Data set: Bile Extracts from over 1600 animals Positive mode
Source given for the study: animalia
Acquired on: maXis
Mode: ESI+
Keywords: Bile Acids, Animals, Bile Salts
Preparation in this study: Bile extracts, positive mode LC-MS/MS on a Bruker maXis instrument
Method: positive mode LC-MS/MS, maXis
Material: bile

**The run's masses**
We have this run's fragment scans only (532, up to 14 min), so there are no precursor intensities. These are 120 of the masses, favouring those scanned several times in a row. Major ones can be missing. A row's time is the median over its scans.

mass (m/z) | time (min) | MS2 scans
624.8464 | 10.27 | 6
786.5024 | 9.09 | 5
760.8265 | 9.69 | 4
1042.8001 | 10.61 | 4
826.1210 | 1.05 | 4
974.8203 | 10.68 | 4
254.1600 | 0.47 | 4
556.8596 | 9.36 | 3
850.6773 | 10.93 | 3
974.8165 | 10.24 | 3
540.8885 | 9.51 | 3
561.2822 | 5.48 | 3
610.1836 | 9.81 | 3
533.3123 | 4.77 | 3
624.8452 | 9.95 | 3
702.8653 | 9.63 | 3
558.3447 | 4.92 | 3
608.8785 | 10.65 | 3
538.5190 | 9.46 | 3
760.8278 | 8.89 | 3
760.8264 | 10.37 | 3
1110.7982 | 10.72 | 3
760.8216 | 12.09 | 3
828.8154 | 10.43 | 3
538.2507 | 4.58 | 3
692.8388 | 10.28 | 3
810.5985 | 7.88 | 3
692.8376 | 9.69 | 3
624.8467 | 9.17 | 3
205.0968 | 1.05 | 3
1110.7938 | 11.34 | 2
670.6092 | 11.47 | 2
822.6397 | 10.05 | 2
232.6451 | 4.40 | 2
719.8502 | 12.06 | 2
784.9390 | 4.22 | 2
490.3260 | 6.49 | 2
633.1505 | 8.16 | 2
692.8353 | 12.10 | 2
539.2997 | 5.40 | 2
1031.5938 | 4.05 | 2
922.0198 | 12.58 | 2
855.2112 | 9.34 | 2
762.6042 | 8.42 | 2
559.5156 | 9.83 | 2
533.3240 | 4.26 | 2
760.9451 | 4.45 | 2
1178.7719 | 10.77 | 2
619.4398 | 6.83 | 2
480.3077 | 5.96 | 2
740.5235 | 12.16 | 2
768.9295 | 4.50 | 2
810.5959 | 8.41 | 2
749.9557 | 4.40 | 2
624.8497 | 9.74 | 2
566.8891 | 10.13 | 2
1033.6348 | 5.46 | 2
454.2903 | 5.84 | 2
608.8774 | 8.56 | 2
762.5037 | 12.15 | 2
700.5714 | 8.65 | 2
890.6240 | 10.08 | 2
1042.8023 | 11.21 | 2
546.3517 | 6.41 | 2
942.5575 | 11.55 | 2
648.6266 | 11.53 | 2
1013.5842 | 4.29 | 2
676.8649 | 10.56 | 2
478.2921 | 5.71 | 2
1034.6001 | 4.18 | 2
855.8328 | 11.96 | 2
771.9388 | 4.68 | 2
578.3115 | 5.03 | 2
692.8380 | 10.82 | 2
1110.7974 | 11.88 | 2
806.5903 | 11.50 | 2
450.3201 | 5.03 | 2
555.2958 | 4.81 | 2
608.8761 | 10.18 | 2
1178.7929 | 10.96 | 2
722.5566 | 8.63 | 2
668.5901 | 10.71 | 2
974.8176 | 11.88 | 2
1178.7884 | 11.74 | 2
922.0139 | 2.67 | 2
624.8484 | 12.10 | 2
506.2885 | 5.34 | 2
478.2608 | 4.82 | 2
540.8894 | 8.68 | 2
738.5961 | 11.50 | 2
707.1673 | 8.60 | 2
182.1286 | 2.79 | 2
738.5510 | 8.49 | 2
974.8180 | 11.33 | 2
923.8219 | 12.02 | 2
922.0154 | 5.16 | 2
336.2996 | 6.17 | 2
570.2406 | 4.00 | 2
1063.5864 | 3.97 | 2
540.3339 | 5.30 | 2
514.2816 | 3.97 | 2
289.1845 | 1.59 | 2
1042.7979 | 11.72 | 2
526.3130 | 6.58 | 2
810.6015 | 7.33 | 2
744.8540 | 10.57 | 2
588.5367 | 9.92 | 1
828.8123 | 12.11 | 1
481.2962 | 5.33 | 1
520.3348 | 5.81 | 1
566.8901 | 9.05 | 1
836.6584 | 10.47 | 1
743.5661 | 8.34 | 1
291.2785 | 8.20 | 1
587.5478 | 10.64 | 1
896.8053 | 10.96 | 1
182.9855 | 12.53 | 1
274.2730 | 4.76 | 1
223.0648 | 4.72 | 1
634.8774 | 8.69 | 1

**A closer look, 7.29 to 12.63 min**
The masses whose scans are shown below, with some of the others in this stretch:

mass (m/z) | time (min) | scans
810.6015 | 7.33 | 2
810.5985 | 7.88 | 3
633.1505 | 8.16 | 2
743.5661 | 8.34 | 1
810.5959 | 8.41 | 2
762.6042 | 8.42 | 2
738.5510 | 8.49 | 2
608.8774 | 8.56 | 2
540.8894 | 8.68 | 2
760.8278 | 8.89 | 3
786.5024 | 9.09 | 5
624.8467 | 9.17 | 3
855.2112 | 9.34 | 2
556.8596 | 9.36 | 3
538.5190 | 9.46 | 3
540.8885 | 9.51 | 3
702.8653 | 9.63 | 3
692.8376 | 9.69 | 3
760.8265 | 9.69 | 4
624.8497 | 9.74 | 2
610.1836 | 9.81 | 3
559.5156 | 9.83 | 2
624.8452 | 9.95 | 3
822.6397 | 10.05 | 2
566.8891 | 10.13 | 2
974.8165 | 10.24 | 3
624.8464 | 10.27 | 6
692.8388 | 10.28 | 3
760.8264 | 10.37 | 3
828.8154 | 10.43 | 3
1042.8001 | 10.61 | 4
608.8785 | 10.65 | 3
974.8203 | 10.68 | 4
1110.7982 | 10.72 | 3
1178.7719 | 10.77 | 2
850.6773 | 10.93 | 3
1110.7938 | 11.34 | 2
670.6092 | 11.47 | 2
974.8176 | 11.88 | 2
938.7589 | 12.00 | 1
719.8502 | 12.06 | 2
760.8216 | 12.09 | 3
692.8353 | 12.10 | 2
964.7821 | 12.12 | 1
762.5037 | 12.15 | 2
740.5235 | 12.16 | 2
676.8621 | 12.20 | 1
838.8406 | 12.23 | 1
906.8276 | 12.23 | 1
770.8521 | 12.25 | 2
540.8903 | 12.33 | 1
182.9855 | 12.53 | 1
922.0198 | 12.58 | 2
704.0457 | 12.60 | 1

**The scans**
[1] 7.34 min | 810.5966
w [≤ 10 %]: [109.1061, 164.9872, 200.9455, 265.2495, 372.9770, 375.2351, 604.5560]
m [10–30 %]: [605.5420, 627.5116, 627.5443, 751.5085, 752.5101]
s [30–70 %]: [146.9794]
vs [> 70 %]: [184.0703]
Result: The ion is C46H85NO8P+.

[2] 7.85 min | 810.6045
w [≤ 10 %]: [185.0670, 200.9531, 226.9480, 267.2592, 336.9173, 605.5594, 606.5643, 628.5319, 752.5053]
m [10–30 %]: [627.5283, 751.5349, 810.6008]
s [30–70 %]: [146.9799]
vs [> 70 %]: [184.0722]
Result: Likely formula C46H84NO8P ([M+H]+, ion C46H85NO8P+). Confidence 0.84. Class: Glycerophospholipids. A better scan would help confirm this.
Peak formulas, by exact mass:
- 184.0722 = C5H15NO4P+
- 605.5594 = C36H78O4P+

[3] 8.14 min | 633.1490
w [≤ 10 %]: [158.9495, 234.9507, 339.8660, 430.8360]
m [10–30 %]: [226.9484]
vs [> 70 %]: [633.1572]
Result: Reads as siloxane background ion. A better scan would help confirm this. Confidence 0.93.

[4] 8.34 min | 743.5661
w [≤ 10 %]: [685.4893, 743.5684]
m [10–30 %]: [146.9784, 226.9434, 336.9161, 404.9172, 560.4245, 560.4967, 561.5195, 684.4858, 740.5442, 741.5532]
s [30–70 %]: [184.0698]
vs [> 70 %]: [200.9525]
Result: Best ion formula, uncertain: C39H81N2NaO7P+. A better scan would help confirm this.

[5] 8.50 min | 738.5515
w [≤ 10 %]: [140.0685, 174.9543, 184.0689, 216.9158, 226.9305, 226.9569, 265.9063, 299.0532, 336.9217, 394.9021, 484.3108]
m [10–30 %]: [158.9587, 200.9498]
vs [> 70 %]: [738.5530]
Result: Best ion formula, uncertain: C40H77NNaO9+. This ion alone may not settle the call.

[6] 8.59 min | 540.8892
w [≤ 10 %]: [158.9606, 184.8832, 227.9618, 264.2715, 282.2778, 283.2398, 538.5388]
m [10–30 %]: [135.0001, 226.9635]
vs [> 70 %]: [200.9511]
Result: Reads as inorganic or metal-containing ion. Confidence 0.80.

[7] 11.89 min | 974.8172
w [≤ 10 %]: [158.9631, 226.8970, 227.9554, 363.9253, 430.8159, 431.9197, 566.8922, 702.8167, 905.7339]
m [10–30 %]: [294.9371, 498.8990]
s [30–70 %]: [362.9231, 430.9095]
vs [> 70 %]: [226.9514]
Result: Reads as salt cluster ion. Confidence 0.65.

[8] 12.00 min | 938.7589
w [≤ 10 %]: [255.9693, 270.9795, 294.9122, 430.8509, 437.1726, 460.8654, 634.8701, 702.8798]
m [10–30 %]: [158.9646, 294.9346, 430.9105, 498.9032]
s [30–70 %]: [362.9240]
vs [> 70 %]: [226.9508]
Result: Probably not a sample metabolite as such: salt cluster ion, C11H15O24Cl2Na13K+. Confidence 0.62.

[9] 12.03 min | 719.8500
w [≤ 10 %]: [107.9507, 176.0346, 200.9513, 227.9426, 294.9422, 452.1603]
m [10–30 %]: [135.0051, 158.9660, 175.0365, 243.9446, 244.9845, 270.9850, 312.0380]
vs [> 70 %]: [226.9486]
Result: Probably not a sample metabolite as such: salt cluster ion, C9H9NO21Na11+. A better scan would help confirm this. Confidence 0.64.

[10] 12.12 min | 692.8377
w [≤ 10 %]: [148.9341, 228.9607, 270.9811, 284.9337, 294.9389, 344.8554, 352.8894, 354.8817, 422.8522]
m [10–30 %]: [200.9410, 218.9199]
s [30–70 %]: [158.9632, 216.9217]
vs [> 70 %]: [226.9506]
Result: Reads as inorganic or metal-containing ion. Confidence 0.80.

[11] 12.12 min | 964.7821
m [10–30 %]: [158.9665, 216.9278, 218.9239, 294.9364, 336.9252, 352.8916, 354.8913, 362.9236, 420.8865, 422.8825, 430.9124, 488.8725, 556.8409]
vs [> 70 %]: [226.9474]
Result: Probably not a sample metabolite as such: salt cluster ion, C13H13O26ClNa15+. Confidence 0.72.

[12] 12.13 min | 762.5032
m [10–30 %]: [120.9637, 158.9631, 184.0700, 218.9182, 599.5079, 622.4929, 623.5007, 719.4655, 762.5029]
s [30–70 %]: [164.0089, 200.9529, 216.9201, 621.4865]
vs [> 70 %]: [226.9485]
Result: Best ion formula, uncertain: C41H74NNaO8P+. A better scan would help confirm this.

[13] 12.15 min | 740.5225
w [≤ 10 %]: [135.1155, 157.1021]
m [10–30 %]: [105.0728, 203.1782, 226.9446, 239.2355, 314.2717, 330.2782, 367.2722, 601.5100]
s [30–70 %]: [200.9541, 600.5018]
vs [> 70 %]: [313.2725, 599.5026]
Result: Lipid: PE 36:4 (C41H74NO8P, [M+H]+). Only the total of carbons and double bonds is known.
Peak formulas, by exact mass:
- 203.1782 = C15H23+
- 239.2355 = C16H31O+
- 313.2725 = C19H37O3+
- 330.2782 = C22H36NO+
- 367.2722 = C21H37NO4+•
- 599.5026 = C39H67O4+

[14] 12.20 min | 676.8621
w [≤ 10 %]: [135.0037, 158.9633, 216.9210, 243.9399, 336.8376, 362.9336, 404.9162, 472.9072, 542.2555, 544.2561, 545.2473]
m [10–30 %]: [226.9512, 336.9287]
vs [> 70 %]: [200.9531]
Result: Reads as inorganic or metal-containing ion. Confidence 0.80.

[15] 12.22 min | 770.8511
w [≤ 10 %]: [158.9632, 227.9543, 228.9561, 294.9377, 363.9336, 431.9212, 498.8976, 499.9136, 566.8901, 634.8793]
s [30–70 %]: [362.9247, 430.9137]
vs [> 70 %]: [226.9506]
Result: Reads as salt cluster ion. Confidence 0.90.

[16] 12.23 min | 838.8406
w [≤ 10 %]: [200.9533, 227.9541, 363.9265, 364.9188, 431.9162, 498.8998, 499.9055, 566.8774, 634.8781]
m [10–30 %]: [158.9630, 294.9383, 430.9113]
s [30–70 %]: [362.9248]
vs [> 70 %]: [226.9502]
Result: Reads as salt cluster ion. Confidence 0.89.

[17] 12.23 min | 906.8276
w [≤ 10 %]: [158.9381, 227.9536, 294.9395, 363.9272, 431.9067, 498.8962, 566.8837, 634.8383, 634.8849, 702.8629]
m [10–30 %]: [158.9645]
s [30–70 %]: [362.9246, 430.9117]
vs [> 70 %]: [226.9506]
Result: Reads as salt cluster ion. A better scan would help confirm this. Confidence 0.87.

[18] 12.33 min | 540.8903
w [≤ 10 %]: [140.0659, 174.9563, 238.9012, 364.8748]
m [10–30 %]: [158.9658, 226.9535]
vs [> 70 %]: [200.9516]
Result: Reads as inorganic or metal-containing ion. Confidence 0.80.

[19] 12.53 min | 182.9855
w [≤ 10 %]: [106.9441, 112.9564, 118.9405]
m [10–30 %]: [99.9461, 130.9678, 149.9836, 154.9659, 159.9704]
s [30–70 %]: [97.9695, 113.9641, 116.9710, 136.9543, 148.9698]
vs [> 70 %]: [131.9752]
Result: Reads as inorganic or metal-containing ion. Confidence 0.80.

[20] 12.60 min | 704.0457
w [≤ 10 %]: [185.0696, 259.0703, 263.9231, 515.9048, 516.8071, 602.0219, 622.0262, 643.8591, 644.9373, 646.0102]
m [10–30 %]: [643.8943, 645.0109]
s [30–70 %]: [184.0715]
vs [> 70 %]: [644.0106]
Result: Best formula C18H20F3N3O23 as [M+H]+; not identified further.
Peak formulas, by exact mass:
- 644.0106 = C15H16F2N3O23+ (loss of C3H5F)
- 646.0102 = C15H15F3N3O22+ (loss of C3H6O)

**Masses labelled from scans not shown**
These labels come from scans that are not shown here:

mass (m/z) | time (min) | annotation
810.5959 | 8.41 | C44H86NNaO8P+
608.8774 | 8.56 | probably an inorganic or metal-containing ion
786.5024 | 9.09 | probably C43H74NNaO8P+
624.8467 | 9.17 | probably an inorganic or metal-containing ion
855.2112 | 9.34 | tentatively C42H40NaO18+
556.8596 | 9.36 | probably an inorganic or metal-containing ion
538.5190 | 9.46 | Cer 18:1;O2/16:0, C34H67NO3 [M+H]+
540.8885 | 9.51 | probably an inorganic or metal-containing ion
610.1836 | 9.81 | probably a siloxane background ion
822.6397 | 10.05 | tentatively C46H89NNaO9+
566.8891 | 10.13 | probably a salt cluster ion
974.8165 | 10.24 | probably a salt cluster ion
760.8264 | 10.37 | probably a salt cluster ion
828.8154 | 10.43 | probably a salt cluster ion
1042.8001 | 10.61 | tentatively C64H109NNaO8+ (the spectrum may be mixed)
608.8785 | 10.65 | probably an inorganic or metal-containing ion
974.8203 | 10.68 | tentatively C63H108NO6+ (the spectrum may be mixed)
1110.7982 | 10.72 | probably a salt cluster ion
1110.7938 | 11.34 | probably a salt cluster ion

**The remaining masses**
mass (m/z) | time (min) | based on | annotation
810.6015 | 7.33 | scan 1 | probably C46H85NO8P+
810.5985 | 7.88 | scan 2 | probably C46H84NO8P [M+H]+
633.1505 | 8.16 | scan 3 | probably a siloxane background ion
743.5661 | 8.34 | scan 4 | tentatively C39H81N2NaO7P+
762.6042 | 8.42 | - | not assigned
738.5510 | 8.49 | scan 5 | tentatively C40H77NNaO9+
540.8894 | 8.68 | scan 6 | probably an inorganic or metal-containing ion
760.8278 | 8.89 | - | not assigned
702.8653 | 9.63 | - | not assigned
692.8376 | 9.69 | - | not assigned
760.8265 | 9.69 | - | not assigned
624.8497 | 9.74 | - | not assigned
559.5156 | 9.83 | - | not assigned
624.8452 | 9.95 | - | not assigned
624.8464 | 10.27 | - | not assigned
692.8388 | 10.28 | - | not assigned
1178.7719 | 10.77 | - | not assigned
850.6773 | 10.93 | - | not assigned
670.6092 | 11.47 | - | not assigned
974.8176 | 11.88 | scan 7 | probably a salt cluster ion
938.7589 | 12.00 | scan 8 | probably a salt cluster ion
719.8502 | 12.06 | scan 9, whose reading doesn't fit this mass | not assigned
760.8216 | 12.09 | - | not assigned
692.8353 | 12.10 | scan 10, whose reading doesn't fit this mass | not assigned
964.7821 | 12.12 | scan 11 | probably a salt cluster ion
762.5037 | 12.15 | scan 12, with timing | probably [M+Na]+ of the molecule that gives 740.5235 (PE 36:4)
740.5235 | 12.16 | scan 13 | PE 36:4, C41H74NO8P [M+H]+
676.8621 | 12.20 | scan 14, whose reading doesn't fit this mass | not assigned
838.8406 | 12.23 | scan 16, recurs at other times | probably a salt cluster ion (perhaps background, or a peak's tail)
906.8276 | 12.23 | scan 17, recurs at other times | probably a salt cluster ion (perhaps background, or a peak's tail)
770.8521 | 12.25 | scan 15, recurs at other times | probably a salt cluster ion (perhaps background, or a peak's tail)
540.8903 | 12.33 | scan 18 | probably an inorganic or metal-containing ion
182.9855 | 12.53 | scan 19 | probably an inorganic or metal-containing ion
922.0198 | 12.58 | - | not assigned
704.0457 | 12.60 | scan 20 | probably C18H20F3N3O23 [M+H]+

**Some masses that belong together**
- At 12.16 min, 2 masses probably come from one molecule, PE 36:4 (C41H74NO8P): 740.5235 [M+H]+ and 762.5037 [M+Na]+.